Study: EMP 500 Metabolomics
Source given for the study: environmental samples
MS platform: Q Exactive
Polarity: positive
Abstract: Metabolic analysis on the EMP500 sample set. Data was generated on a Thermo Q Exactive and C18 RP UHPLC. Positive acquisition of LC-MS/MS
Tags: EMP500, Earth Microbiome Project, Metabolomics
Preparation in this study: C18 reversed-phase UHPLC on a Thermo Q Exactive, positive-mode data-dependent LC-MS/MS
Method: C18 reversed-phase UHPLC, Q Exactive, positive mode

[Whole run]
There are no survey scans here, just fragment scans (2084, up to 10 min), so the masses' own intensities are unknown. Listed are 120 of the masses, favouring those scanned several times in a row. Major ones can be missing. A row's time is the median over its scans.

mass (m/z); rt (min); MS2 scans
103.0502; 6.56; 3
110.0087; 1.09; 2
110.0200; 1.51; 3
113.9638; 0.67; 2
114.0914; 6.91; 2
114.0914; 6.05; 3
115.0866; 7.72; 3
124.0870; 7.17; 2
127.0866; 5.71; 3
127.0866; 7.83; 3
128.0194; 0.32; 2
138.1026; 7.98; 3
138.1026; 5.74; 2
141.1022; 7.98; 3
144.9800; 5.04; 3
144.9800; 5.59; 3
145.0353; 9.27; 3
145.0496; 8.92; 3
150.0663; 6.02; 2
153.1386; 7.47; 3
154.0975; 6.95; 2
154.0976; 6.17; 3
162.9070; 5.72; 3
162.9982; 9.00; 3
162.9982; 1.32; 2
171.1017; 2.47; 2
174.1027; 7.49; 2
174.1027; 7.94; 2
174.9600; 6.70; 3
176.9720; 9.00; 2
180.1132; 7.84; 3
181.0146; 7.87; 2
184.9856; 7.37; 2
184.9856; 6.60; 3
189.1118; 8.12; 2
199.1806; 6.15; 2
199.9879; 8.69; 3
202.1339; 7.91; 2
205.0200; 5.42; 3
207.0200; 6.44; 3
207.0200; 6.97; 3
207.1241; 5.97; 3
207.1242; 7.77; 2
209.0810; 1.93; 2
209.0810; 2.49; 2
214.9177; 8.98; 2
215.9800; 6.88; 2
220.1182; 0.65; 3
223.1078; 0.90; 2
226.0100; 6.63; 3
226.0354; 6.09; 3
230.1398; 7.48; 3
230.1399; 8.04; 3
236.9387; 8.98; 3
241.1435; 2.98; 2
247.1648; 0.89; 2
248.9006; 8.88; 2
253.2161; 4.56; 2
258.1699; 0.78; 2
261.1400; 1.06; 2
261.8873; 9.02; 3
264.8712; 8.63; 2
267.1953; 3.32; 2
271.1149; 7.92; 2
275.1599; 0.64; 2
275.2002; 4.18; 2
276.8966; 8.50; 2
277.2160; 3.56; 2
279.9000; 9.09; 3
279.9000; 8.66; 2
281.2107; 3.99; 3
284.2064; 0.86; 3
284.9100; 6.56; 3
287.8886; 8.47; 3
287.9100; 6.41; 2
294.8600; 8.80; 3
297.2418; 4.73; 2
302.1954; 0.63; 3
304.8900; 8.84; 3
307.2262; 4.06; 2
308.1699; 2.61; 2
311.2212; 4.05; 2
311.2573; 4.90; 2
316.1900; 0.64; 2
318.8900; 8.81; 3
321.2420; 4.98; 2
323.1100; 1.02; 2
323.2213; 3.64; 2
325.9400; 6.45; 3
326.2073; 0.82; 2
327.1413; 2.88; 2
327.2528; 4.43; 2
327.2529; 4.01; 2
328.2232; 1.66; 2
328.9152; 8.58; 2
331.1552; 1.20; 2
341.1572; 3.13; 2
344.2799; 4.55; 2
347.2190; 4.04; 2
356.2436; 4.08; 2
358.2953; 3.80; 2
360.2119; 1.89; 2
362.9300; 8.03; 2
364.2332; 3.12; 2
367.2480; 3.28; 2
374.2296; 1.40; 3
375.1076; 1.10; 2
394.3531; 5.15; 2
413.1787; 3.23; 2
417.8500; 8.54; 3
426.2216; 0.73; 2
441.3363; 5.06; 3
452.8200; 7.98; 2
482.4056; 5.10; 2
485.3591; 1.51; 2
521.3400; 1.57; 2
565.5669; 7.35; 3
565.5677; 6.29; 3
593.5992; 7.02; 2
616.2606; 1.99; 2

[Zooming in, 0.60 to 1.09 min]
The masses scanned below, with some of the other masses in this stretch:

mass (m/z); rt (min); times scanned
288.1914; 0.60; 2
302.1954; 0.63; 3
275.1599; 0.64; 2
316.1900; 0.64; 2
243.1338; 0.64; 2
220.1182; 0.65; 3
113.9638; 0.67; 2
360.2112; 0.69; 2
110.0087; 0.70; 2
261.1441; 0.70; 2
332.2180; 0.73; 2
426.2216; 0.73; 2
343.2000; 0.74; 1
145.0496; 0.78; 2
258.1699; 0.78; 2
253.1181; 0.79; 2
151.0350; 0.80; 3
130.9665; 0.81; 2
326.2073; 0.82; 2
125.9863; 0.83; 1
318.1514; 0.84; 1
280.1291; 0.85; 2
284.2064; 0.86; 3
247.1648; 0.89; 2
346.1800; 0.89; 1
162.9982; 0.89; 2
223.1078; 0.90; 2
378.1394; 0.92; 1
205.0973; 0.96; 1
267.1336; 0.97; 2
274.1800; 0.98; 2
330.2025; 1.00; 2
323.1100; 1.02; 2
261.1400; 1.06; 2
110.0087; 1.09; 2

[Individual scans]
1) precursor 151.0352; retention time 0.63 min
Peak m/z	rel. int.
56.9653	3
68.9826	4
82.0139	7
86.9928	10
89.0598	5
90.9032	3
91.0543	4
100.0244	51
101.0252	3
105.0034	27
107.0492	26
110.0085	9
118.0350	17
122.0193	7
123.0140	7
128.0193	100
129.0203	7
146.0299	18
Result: Reads as magnesium adduct ion (MgC5H7N2O2+). Confidence 0.79.

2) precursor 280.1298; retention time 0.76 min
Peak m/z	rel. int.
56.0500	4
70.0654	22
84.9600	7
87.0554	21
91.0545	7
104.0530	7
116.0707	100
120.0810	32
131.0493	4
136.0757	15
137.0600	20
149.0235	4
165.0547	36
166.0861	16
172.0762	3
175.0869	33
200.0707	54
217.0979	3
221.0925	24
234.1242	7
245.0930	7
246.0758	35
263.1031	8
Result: Assigned product ions: 200.0707 C12H10NO2+, 165.0547 C9H9O3+, 116.0707 C5H10NO2+. [M+H]+ of C13H17N3O4; a weak lead is asparaginyl-phenylalanine, NC(=O)CC(N)C(=O)NC(Cc1ccccc1)C(=O)O or something close to it. Confidence 0.55. Class: Carboxylic acids and derivatives.

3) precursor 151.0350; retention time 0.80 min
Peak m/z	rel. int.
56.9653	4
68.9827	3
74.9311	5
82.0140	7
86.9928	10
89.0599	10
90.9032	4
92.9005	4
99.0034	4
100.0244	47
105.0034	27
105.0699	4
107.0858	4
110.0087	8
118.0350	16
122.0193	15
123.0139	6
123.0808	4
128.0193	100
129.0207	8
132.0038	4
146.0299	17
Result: Reads as magnesium adduct ion (MgC5H7N2O2+). Confidence 0.79.

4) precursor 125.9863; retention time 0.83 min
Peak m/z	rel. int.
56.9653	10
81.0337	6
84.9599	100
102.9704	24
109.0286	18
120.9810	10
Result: Reads as calcium adduct ion (CaC3H4NO2+). Confidence 0.65.

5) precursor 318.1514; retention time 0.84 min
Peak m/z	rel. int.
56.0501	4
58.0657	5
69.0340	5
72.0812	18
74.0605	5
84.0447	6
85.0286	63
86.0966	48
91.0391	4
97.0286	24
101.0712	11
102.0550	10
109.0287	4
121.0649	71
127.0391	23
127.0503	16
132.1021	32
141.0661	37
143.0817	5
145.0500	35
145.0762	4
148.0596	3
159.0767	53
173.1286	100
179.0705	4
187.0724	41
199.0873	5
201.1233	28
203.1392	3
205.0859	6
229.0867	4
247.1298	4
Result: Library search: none. Formula: undetermined. Low-mass fragments fit 102.0550 C4H8NO2+, 101.0712 C4H9N2O+, 86.0966 C5H12N+, 85.0286 C4H5O2+, 72.0812 C4H10N+.

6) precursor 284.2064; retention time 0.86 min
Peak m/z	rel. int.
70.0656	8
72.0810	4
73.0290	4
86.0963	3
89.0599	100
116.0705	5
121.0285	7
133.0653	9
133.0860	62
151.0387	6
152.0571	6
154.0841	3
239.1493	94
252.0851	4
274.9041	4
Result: Peaks explained: 239.1493 C10H23O6+, 89.0599 C4H9O2+. Ion C12H30NO6+, likely [M+NH4]+ of C12H26O6; structure open. Confidence 0.89. Class: Organooxygen compounds.
Structure candidates for C12H26O6 [M+NH4]+, most likely first:
- 3,6,9,12,15-Pentaoxaheptadecan-1-ol, CCOCCOCCOCCOCCOCCO 54%
- something else 46%

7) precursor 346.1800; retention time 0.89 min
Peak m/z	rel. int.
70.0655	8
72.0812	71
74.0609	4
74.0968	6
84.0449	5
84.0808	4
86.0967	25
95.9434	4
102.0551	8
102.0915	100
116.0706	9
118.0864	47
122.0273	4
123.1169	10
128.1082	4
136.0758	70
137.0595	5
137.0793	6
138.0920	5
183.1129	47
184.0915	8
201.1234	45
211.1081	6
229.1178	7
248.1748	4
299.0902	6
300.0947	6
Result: Fragment formulas: 102.0915 C5H12NO+, 72.0812 C4H10N+. Best ion formula, uncertain: C15H28N3O4S+. Confidence 0.53.

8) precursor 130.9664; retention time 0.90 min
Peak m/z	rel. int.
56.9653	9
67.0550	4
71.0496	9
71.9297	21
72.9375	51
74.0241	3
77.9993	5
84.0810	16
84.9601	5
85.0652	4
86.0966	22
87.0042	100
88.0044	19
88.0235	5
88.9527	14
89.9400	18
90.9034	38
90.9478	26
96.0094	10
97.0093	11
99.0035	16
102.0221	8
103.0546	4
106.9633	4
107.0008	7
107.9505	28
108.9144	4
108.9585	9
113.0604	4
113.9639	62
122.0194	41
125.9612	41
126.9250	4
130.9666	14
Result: Reads as iron adduct ion (FeC2H5NO2+). Confidence 0.97.

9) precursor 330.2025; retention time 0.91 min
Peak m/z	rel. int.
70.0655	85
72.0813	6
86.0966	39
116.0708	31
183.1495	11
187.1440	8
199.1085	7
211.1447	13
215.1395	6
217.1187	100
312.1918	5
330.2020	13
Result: Fragments: 217.1187 C9H17N2O4+, 211.1447 C11H19N2O2+, 183.1495 C10H19N2O+, 116.0708 C5H10NO2+, 86.0966 C5H12N+, 70.0655 C4H8N+. [M+H]+ of C15H27N3O5; a weak lead is Ile-Pro-Thr, CCC(C)C(N)C(=O)N1CCCC1C(=O)NC(C(=O)O)C(C)O or something close to it. Confidence 0.60. Class: Carboxylic acids and derivatives.

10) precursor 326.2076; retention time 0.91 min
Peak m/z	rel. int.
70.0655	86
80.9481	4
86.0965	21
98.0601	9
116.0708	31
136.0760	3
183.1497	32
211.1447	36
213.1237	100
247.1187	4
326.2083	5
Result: Fragment formulas: 213.1237 C10H17N2O3+, 211.1447 C11H19N2O2+, 70.0655 C4H8N+. [M+H]+ of C16H27N3O4; a weak lead is Ile-Pro-Pro, CCC(C)C(N)C(=O)N1CCCC1C(=O)N1CCCC1C(=O)O or something close to it. Confidence 0.56. Class: Polypeptides.

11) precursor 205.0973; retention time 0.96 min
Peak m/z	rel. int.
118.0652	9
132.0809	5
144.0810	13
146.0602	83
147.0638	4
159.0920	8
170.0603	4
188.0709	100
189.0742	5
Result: The precursor loses H3N (ammonia) to 188.0709. [M+H]+, C11H12N2O2, NC(Cc1c[nH]c2ccccc12)C(=O)O, Tryptophan [level 2] The isomer O=C(O)CNCc1c[nH]c2ccccc12 fits about as well. Class: Indoles and derivatives.

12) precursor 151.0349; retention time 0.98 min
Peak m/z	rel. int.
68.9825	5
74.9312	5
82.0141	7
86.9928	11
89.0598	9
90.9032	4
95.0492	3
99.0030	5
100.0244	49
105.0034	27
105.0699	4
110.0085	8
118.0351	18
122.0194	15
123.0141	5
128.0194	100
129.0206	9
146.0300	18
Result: Reads as magnesium adduct ion (MgC5H7N2O2+). Confidence 0.79.

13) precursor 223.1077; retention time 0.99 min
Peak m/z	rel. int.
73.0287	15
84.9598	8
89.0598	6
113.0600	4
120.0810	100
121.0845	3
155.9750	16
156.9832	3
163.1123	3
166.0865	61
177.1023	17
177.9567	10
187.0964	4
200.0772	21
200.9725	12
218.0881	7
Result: Losses: CH2O2 (formic acid (or H2O + CO)) to 177.1023. Diagnostic: 120.0810 phenylalanine immonium. Level 3: C11H14N2O3 | [M+H]+ | Glycyl-L-phenylalanine or isomer | NCC(=O)NC(Cc1ccccc1)C(=O)O. (Organic acids and derivatives > Carboxylic acids and derivatives)

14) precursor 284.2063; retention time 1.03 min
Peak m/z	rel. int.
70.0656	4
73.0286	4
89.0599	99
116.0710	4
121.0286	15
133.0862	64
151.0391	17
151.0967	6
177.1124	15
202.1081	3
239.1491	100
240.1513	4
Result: Assigned ions: 239.1491 C10H23O6+, 133.0862 C6H13O3+, 89.0599 C4H9O2+. Ion C12H30NO6+, likely [M+NH4]+ of C12H26O6; structure open. Confidence 0.91. Class: Organooxygen compounds.
Structure candidates for C12H26O6 [M+NH4]+, most likely first:
- 3,6,9,12,15-Pentaoxaheptadecan-1-ol, CCOCCOCCOCCOCCOCCO 54%
- something else 46%

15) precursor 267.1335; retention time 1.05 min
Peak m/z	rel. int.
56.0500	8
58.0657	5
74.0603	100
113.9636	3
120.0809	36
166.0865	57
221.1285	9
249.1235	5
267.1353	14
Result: Assigned ions: 221.1285 C12H17N2O2+, 166.0865 C9H12NO2+, 120.0809 C8H10N+, 74.0603 C3H8NO+. Level 2: H-Thr-Phe-OH | C13H18N2O4 | [M+H]+ | CC(O)C(N)C(=O)NC(Cc1ccccc1)C(=O)O. Class: Carboxylic acids and derivatives.

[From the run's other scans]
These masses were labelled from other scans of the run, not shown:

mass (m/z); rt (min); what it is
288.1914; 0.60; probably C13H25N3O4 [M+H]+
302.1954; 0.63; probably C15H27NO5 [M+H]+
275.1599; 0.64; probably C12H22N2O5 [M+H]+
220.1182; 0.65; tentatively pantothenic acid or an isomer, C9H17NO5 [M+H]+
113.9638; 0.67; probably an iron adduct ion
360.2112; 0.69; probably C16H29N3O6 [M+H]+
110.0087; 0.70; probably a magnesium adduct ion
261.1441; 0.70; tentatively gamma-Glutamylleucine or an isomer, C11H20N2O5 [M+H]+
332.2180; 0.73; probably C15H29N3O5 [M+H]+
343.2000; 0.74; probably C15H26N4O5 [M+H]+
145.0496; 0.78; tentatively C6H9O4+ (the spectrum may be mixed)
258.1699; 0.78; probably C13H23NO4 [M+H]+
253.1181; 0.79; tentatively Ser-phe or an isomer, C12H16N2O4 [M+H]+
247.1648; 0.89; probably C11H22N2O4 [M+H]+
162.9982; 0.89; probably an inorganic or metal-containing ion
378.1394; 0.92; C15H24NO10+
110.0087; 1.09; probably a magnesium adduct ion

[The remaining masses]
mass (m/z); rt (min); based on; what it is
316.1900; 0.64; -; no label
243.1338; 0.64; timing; probably [M+H-H2O]+ of the molecule that gives 261.1441 (tentatively gamma-Glutamylleucine or an isomer)
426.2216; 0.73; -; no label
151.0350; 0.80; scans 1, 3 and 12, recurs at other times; probably a magnesium adduct ion (perhaps background, or a peak's tail)
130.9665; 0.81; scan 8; probably an iron adduct ion
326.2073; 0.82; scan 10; tentatively Ile-Pro-Pro or an isomer, C16H27N3O4 [M+H]+
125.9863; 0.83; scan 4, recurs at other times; probably a calcium adduct ion (perhaps background, or a peak's tail)
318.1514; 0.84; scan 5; no label
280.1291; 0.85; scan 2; tentatively asparaginyl-phenylalanine or an isomer, C13H17N3O4 [M+H]+
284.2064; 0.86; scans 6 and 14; probably C12H26O6 [M+NH4]+
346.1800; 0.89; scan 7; tentatively C15H28N3O4S+
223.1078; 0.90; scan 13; tentatively Glycyl-L-phenylalanine or an isomer, C11H14N2O3 [M+H]+
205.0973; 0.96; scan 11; putatively Tryptophan or an isomer, C11H12N2O2 [M+H]+
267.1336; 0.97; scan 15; putatively H-Thr-Phe-OH, C13H18N2O4 [M+H]+
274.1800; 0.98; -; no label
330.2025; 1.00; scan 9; tentatively Ile-Pro-Thr or an isomer, C15H27N3O5 [M+H]+
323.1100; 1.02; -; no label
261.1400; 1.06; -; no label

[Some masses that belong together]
- At 0.70 min, 2 masses probably come from one molecule, tentatively gamma-Glutamylleucine or an isomer (C11H20N2O5): 261.1441 [M+H]+ and 243.1338 [M+H-H2O]+.